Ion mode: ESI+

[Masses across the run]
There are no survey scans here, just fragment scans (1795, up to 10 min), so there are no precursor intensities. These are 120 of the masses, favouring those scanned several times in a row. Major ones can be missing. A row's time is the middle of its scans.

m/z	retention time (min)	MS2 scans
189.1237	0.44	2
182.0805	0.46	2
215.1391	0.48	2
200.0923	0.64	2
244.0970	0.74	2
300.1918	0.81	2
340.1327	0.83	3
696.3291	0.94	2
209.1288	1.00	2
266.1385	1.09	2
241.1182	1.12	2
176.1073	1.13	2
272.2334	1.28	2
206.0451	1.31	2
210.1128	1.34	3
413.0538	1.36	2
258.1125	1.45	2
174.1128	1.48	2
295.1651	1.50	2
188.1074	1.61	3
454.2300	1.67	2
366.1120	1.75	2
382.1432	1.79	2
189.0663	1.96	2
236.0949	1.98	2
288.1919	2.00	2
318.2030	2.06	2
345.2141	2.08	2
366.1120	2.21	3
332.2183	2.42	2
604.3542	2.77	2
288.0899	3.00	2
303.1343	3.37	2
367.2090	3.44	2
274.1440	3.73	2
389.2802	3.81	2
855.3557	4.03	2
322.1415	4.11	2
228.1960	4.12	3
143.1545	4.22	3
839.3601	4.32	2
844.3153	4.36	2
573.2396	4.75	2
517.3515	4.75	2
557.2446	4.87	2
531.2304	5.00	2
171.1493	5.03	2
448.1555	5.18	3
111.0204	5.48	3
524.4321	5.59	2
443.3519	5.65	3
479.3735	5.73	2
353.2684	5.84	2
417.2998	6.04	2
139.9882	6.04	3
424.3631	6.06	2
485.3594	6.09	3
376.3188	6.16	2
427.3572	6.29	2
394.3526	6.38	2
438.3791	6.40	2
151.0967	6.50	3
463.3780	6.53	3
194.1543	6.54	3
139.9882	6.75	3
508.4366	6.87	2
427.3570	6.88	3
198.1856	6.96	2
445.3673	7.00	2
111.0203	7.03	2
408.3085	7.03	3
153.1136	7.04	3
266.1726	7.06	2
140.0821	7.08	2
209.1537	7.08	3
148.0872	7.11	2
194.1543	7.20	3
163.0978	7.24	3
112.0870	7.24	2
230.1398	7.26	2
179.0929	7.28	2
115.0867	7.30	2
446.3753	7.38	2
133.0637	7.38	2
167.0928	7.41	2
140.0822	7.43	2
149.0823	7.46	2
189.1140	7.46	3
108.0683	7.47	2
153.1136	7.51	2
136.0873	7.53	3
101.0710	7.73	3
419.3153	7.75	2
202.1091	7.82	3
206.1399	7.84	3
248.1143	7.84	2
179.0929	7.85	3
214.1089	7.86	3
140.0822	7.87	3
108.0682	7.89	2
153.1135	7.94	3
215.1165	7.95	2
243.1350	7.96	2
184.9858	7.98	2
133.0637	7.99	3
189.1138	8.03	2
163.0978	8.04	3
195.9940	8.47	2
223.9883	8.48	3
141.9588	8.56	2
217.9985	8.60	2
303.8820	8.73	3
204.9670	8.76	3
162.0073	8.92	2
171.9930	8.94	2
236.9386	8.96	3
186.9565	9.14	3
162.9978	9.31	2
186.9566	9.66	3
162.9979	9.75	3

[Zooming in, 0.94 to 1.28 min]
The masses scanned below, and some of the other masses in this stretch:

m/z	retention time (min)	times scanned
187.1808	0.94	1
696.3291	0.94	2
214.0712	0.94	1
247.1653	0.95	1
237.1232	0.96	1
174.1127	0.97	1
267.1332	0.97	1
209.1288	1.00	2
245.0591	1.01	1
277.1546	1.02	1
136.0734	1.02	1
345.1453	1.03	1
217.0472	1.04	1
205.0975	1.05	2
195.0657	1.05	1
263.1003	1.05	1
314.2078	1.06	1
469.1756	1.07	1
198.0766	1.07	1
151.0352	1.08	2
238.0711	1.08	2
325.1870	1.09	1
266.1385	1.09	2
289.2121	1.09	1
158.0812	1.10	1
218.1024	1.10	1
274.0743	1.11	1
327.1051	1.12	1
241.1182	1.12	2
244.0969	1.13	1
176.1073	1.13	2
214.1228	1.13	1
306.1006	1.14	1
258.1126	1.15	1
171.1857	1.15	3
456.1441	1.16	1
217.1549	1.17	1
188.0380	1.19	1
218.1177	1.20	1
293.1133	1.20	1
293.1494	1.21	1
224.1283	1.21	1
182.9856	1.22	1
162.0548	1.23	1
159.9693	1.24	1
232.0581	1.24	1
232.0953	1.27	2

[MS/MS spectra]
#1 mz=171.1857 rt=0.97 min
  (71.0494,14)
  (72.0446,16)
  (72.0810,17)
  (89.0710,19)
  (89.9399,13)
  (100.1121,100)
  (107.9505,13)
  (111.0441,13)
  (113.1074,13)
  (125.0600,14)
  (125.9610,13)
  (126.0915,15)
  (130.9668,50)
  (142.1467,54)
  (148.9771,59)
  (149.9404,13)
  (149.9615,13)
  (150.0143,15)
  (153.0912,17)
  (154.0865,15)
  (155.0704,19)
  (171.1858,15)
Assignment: Likely formula C10H22N2 ([M+H]+, ion C10H23N2+). Some main peaks are unassigned, so the spectrum may be mixed.

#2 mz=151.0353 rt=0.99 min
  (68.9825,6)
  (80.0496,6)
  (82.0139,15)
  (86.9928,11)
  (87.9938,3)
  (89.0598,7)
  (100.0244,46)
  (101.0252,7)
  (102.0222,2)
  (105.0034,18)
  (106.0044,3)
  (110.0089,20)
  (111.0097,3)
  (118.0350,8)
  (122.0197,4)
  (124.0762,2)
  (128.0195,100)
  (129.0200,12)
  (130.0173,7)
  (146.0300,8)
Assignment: Reads as magnesium adduct ion (MgC5H7N2O2+).

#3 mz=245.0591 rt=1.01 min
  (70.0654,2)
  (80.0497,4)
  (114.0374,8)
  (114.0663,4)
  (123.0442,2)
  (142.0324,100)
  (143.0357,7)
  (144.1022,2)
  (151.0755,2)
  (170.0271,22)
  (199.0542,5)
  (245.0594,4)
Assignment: Likely formula C9H12N2O4S ([M+H]+, ion C9H13N2O4S+).
Peaks:
245.0594: C9H13N2O4S+ precursor
199.0542: C8H11N2O2S+ (loss of CH2O2)
170.0271: C7H8NO2S+ (loss of C2H5NO2)
142.0324: C6H8NOS+
114.0374: C5H8NS+
80.0497: C5H6N+
Chance of each structure for C9H12N2O4S [M+H]+:
O=C(O)CNC(=O)C1CSC2CCC(=O)N21 (in silico) (10%)
O=C(O)CNC(=O)C12CCC(=O)N1CCS2 (in silico) (5%)
something else (85%)

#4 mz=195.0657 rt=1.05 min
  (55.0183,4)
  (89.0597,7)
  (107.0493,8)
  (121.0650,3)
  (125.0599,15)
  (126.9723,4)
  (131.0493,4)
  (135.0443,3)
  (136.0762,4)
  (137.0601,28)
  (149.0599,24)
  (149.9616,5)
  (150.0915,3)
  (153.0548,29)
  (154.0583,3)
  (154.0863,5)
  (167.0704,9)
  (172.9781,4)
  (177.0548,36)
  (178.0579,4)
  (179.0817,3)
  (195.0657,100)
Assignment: Likely formula C10H10O4 ([M+H]+, ion C10H11O4+).
Peaks:
195.0657: C10H11O4+ precursor
177.0548: C10H9O3+ (loss of H2O)
167.0704: C9H11O3+ (loss of CO)
153.0548: C8H9O3+ (loss of C2H2O)
149.0599: C9H9O2+ (loss of CH2O2)
137.0601: C8H9O2+ (loss of C2H2O2)
135.0443: C8H7O2+ (loss of C2H4O2)
131.0493: C9H7O+ (loss of CH2O2 + H2O)
125.0599: C7H9O2+ (loss of C3H2O2)
121.0650: C8H9O+ (loss of C2H2O3)
107.0493: C7H7O+ (loss of C3H4O3)
55.0183: C3H3O+

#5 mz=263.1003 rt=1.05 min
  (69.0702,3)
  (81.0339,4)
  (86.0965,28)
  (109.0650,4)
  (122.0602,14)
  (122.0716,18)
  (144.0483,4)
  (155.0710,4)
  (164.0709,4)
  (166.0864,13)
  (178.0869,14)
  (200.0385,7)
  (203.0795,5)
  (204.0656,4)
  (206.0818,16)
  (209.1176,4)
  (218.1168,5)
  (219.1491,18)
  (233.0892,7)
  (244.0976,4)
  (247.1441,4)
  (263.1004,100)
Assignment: Likely formula C11H16N2O4 ([M+Na]+, ion C11H16N2NaO4+). This ion alone may not settle the call.
Peaks:
263.1004: C11H16N2NaO4+ precursor
233.0892: C10H14N2NaO3+ (loss of CH2O)
206.0818: C11H12NO3+
204.0656: C11H10NO3+
203.0795: C9H12N2NaO2+ (loss of C2H4O2)
178.0869: C10H12NO2+ (loss of CH4NNaO2)
166.0864: C9H12NO2+ (loss of C2H4NNaO2)
164.0709: C9H10NO2+ (loss of C2H6NNaO2)
155.0710: C8H11O3+
122.0602: C7H8NO+
109.0650: C7H9O+
86.0965: C5H12N+
81.0339: C5H5O+
69.0702: C5H9+

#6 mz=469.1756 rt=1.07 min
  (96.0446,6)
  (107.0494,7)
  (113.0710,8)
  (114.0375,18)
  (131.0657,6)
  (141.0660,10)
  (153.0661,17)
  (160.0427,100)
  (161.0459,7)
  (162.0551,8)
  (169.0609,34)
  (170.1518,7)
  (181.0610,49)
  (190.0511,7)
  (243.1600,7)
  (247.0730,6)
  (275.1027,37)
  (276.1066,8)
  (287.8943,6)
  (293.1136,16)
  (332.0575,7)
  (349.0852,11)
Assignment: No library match. Ranked ion formulas (unconfirmed): C20H29N4O7S+, score 0.11. Fragments with one fitting formula: 169.0609 C7H9N2O3+, 153.0661 C7H9N2O2+, 141.0660 C6H9N2O2+, 113.0710 C5H9N2O+, 107.0494 C7H7O+, 96.0446 C5H6NO+.

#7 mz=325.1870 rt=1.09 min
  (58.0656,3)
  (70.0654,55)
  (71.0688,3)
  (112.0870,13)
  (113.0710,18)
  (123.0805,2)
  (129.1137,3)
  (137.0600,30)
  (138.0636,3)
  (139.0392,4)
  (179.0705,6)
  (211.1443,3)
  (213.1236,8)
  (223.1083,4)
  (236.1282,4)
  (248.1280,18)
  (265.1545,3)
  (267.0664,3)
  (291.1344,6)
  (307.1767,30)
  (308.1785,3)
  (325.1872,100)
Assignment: Ion formula C15H25N4O4+; adduct and structure open. This scan alone may not settle the call.
Peaks:
325.1872: C15H25N4O4+ precursor
307.1767: C15H23N4O3+ (loss of H2O)
265.1545: C14H21N2O3+ (loss of CH4N2O)
248.1280: C14H18NO3+ (loss of CH7N3O)
236.1282: C13H18NO3+ (loss of C2H7N3O)
223.1083: C11H15N2O3+
213.1236: C10H17N2O3+
211.1443: C11H19N2O2+
179.0705: C10H11O3+
139.0392: C7H7O3+
137.0600: C8H9O2+
129.1137: C5H13N4+
123.0805: C8H11O+
113.0710: C5H9N2O+
112.0870: C5H10N3+
70.0654: C4H8N+
58.0656: C3H8N+
Chance of each structure for C15H24N4O4 [M+H]+:
COc1cc(CCC(=O)NCCC(O)CNC(=N)N)ccc1O (in silico) (11%)
something else (89%)

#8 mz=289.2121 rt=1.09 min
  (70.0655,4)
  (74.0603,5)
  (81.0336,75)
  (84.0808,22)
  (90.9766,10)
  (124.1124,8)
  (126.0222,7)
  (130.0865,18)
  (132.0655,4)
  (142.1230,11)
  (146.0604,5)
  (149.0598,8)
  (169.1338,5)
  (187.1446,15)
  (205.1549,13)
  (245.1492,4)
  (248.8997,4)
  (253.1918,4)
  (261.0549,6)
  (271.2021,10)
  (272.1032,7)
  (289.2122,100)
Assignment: Likely formula C14H28N2O4 ([M+H]+, ion C14H29N2O4+).
Peaks:
289.2122: C14H29N2O4+ precursor
271.2021: C14H27N2O3+ (loss of H2O)
253.1918: C14H25N2O2+ (loss of 2 H2O)
245.1492: C11H21N2O4+ (loss of C3H8)
205.1549: C9H21N2O3+ (loss of C5H8O)
187.1446: C9H19N2O2+
169.1338: C9H17N2O+
149.0598: C9H9O2+
146.0604: C9H8NO+
142.1230: C8H16NO+
132.0655: C5H10NO3+
130.0865: C6H12NO2+
124.1124: C8H14N+
84.0808: C5H10N+
81.0336: C5H5O+
74.0603: C3H8NO+
70.0655: C4H8N+

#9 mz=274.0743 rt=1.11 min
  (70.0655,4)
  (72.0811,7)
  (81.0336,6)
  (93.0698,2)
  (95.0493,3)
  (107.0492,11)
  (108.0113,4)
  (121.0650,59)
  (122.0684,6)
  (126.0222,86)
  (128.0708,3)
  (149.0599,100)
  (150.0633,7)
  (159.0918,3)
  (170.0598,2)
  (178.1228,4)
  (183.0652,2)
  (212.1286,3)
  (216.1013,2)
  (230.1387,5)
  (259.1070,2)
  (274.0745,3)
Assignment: Likely formula C11H15NO5S ([M+H]+, ion C11H16NO5S+).
Peaks:
274.0745: C11H16NO5S+ precursor
149.0599: C9H9O2+
126.0222: C2H8NO3S+
121.0650: C8H9O+
108.0113: C2H6NO2S+
107.0492: C7H7O+
81.0336: C5H5O+
72.0811: C4H10N+
Chance of each structure for C11H15NO5S [M+H]+:
O=C(CCc1cccc(O)c1)NCCS(=O)(=O)O (in silico) (19%)
something else (81%)

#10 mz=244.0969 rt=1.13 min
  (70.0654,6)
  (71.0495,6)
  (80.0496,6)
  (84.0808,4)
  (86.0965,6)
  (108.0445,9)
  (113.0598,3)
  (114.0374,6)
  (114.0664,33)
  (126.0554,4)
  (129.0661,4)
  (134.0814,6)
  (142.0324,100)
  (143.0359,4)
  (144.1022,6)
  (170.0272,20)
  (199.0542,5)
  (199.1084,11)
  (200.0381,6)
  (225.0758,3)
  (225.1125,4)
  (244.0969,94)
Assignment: Tentative composition C14H14NO3+. This scan alone may not settle the call.

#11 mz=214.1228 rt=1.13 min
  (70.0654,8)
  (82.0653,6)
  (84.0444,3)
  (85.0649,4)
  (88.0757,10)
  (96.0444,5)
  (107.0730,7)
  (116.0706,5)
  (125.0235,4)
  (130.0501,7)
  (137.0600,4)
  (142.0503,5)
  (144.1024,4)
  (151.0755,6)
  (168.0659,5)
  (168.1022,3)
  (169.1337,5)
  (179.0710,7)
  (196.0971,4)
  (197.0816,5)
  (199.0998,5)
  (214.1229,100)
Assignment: Likely formula C14H15NO ([M+H]+, ion C14H16NO+).

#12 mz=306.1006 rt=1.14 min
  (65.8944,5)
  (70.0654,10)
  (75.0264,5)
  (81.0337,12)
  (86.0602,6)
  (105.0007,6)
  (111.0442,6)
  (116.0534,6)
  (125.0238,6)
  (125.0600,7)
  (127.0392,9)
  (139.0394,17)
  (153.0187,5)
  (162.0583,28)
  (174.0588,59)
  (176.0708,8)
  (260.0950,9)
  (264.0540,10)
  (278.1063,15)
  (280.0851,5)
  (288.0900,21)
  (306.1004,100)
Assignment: Tentative composition C12H20NO6S+.
Peaks:
306.1004: C12H20NO6S+ precursor
288.0900: C12H18NO5S+ (loss of H2O)
280.0851: C10H18NO6S+ (loss of C2H2)
278.1063: C11H20NO5S+ (loss of CO)
264.0540: C9H14NO6S+ (loss of C3H6)
260.0950: C11H18NO4S+ (loss of CH2O2)
176.0708: C10H10NO2+
174.0588: C7H12NO2S+
162.0583: C6H12NO2S+
153.0187: C7H5O4+
139.0394: C7H7O3+
127.0392: C6H7O3+
125.0600: C7H9O2+
125.0238: C6H5O3+
116.0534: C5H10NS+
111.0442: C6H7O2+
105.0007: C3H5O2S+
86.0602: C4H8NO+
81.0337: C5H5O+
75.0264: C3H7S+
70.0654: C4H8N+

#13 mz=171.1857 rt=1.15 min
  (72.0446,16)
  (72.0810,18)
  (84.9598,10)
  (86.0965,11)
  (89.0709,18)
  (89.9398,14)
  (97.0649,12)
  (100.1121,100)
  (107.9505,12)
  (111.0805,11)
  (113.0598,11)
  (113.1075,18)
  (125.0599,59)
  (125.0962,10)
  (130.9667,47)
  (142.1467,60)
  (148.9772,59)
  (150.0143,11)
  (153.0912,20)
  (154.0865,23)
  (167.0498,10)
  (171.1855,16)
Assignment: Likely formula C10H22N2 ([M+H]+, ion C10H23N2+). Some main peaks are unassigned, so the spectrum may be mixed.

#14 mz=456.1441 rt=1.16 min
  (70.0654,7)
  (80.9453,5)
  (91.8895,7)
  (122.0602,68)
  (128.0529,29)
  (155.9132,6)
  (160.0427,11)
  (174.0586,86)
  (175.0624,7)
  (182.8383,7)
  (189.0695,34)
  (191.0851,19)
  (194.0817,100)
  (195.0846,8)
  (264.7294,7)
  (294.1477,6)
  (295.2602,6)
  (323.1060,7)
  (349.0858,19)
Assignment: Likely formula C19H25N3O8S ([M+H]+, ion C19H26N3O8S+).
Peaks:
349.0858: C16H17N2O5S+
323.1060: C15H19N2O4S+
194.0817: C10H12NO3+
174.0586: C7H12NO2S+
160.0427: C6H10NO2S+
128.0529: C6H10NS+
122.0602: C7H8NO+
70.0654: C4H8N+
Chance of each structure for C19H25N3O8S [M+H]+:
CC(O)C(=O)NC(C(=O)NC(C(=O)O)C1NC(C(=O)O)C(C)(C)S1)c1ccc(O)cc1 (in silico) (17%)
something else (83%)

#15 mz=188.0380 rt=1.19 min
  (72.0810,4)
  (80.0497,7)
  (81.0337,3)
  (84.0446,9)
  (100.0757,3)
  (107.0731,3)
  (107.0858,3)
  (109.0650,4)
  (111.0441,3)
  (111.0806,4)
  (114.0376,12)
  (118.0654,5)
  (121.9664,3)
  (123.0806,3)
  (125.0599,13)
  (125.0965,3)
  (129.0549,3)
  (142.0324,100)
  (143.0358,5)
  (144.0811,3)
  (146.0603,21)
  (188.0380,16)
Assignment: [M+H]+ of C7H9NO3S; best candidate, uncertain: O=C(O)C1CSC2CCC(=O)N21.
Peaks:
188.0380: C7H10NO3S+ precursor
142.0324: C6H8NOS+ (loss of CH2O2)
125.0599: C7H9O2+ (loss of HNOS)
114.0376: C5H8NS+ (loss of C2H2O3)
109.0650: C7H9O+ (loss of HNO2S)
84.0446: C4H6NO+
80.0497: C5H6N+
72.0810: C4H10N+
Chance of each structure for C7H9NO3S [M+H]+:
O=C(O)C1CSC2CCC(=O)N21 (56%)
something else (44%)

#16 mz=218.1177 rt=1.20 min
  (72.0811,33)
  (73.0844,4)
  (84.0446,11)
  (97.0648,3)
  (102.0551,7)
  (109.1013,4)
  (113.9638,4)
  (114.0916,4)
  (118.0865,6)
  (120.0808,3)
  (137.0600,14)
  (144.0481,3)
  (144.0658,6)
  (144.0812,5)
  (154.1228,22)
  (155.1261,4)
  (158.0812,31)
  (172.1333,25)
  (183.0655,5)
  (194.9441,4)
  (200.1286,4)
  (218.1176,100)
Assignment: Tentative composition C13H16NO2+. This scan alone may not settle the call.

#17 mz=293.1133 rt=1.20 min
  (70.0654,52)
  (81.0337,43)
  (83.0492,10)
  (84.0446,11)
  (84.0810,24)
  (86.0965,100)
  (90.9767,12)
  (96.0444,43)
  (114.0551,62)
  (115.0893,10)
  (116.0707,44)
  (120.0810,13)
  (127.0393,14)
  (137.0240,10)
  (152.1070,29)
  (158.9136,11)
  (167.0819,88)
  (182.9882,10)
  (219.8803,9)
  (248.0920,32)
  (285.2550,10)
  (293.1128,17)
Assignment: Likely formula C14H16N2O5 ([M+H]+, ion C14H17N2O5+).
Peaks:
293.1128: C14H17N2O5+ precursor
248.0920: C13H14NO4+ (loss of CH3NO)
167.0819: C8H11N2O2+
152.1070: C9H14NO+
137.0240: C7H5O3+
127.0393: C6H7O3+
120.0810: C8H10N+
116.0707: C5H10NO2+
114.0551: C5H8NO2+
96.0444: C5H6NO+
86.0965: C5H12N+
84.0810: C5H10N+
84.0446: C4H6NO+
83.0492: C5H7O+
81.0337: C5H5O+
70.0654: C4H8N+

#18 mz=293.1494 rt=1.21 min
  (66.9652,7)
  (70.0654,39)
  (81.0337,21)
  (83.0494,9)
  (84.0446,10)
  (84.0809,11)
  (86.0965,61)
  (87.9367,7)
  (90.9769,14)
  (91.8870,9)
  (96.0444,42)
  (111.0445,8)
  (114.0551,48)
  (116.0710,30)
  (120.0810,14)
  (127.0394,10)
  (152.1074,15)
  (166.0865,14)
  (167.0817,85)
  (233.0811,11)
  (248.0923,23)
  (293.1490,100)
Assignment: Tentative composition C15H21N2O4+. This scan alone may not settle the call.
Peaks:
293.1490: C15H21N2O4+ precursor
248.0923: C13H14NO4+ (loss of C2H7N)
233.0811: C13H13O4+ (loss of C2H8N2)
167.0817: C8H11N2O2+
166.0865: C9H12NO2+
152.1074: C9H14NO+
127.0394: C6H7O3+
120.0810: C8H10N+
116.0710: C5H10NO2+
114.0551: C5H8NO2+
111.0445: C6H7O2+
96.0444: C5H6NO+
86.0965: C5H12N+
84.0809: C5H10N+
84.0446: C4H6NO+
83.0494: C5H7O+
81.0337: C5H5O+
70.0654: C4H8N+

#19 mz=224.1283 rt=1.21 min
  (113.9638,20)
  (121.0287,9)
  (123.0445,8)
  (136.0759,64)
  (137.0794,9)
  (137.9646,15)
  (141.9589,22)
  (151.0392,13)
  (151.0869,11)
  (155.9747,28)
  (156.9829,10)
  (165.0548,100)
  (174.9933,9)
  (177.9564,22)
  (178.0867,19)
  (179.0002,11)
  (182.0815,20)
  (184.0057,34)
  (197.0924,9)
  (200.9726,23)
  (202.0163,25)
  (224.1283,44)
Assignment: Tentative composition C12H18NO3+. This scan alone may not settle the call.
Peaks:
224.1283: C12H18NO3+ precursor
182.0815: C9H12NO3+ (loss of C3H6)
178.0867: C10H12NO2+ (loss of C2H6O)
165.0548: C9H9O3+ (loss of C3H9N)
151.0392: C8H7O3+ (loss of C4H11N)
136.0759: C8H10NO+ (loss of C4H8O2)
123.0445: C7H7O2+
121.0287: C7H5O2+

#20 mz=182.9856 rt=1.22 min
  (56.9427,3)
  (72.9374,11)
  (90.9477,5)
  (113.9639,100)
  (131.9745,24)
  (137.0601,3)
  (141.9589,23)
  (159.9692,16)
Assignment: Reads as inorganic or metal-containing ion.

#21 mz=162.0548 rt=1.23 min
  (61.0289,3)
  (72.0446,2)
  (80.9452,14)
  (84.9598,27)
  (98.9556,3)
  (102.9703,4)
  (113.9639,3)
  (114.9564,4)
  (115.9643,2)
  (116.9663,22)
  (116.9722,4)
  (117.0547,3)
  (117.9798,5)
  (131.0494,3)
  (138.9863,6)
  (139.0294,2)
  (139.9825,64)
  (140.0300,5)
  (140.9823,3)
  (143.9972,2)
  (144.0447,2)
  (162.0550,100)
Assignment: Reads as magnesium adduct ion (MgC3H12N3OS+).

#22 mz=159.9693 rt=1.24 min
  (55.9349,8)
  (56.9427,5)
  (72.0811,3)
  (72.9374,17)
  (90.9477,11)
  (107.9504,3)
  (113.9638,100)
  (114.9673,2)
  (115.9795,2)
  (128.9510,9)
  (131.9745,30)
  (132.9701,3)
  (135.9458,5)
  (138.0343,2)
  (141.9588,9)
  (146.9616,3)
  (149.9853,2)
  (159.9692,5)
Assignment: Reads as inorganic or metal-containing ion.

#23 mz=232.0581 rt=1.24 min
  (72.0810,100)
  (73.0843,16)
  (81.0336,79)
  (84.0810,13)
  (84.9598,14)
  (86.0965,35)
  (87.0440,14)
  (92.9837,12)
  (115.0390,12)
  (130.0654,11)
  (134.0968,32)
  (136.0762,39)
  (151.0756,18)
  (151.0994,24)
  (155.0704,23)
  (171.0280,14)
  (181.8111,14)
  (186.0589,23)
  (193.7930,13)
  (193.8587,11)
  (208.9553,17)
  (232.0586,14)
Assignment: Tentative composition C10H11NNaO4+. This ion alone may not settle the call.

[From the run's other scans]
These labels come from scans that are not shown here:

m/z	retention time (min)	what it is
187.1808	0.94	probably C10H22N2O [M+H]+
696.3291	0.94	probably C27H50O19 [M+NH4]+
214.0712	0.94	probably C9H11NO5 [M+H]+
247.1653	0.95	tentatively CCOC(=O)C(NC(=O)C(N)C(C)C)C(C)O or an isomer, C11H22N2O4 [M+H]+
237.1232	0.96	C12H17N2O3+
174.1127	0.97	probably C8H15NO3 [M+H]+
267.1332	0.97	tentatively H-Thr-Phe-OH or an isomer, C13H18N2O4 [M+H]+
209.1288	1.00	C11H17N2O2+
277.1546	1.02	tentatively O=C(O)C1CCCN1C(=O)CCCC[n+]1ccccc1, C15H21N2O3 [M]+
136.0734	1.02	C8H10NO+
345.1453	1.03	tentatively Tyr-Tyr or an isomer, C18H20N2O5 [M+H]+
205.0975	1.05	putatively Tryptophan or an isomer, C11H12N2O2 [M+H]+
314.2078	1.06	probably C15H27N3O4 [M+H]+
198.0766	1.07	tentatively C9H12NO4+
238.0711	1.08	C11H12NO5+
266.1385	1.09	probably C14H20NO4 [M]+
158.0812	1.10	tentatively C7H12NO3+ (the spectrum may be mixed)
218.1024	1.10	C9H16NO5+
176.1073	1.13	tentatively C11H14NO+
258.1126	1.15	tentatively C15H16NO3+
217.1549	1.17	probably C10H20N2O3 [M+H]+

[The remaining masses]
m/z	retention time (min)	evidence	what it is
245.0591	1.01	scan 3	probably C9H12N2O4S [M+H]+
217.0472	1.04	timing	probably [M+Na]+ of the molecule that gives 195.0657 (C10H10O4)
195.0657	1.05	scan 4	probably C10H10O4 [M+H]+
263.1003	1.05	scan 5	probably C11H16N2O4 [M+Na]+
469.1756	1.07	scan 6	unknown
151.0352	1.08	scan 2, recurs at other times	probably a magnesium adduct ion (perhaps background, or a peak's tail)
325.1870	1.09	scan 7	probably C15H25N4O4+
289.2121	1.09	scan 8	probably C14H28N2O4 [M+H]+
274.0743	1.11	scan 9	probably C11H15NO5S [M+H]+
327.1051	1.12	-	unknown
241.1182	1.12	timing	probably [M+H]+ of the molecule that gives 263.1003 (C11H16N2O4)
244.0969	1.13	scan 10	tentatively C14H14NO3+
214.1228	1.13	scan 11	probably C14H15NO [M+H]+
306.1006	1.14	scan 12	tentatively C12H20NO6S+
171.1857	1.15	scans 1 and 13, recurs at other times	probably C10H22N2 [M+H]+ (the spectrum may be mixed) (perhaps background, or a peak's tail)
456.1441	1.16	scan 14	probably C19H25N3O8S [M+H]+
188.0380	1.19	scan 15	tentatively O=C(O)C1CSC2CCC(=O)N21, C7H9NO3S [M+H]+
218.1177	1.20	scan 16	tentatively C13H16NO2+
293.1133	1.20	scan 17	probably C14H16N2O5 [M+H]+
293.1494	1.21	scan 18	tentatively C15H21N2O4+
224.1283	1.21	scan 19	tentatively C12H18NO3+
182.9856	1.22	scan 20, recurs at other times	probably an inorganic or metal-containing ion (perhaps background, or a peak's tail)
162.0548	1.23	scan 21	probably a magnesium adduct ion
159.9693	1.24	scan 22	probably an inorganic or metal-containing ion
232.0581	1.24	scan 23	tentatively C10H11NNaO4+
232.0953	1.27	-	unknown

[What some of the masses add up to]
- At 1.05 min, 2 masses probably come from one molecule, C10H10O4: 195.0657 [M+H]+ and 217.0472 [M+Na]+.
- At 1.05 min, 2 masses probably come from one molecule, C11H16N2O4: 263.1003 [M+Na]+ and 241.1182 [M+H]+.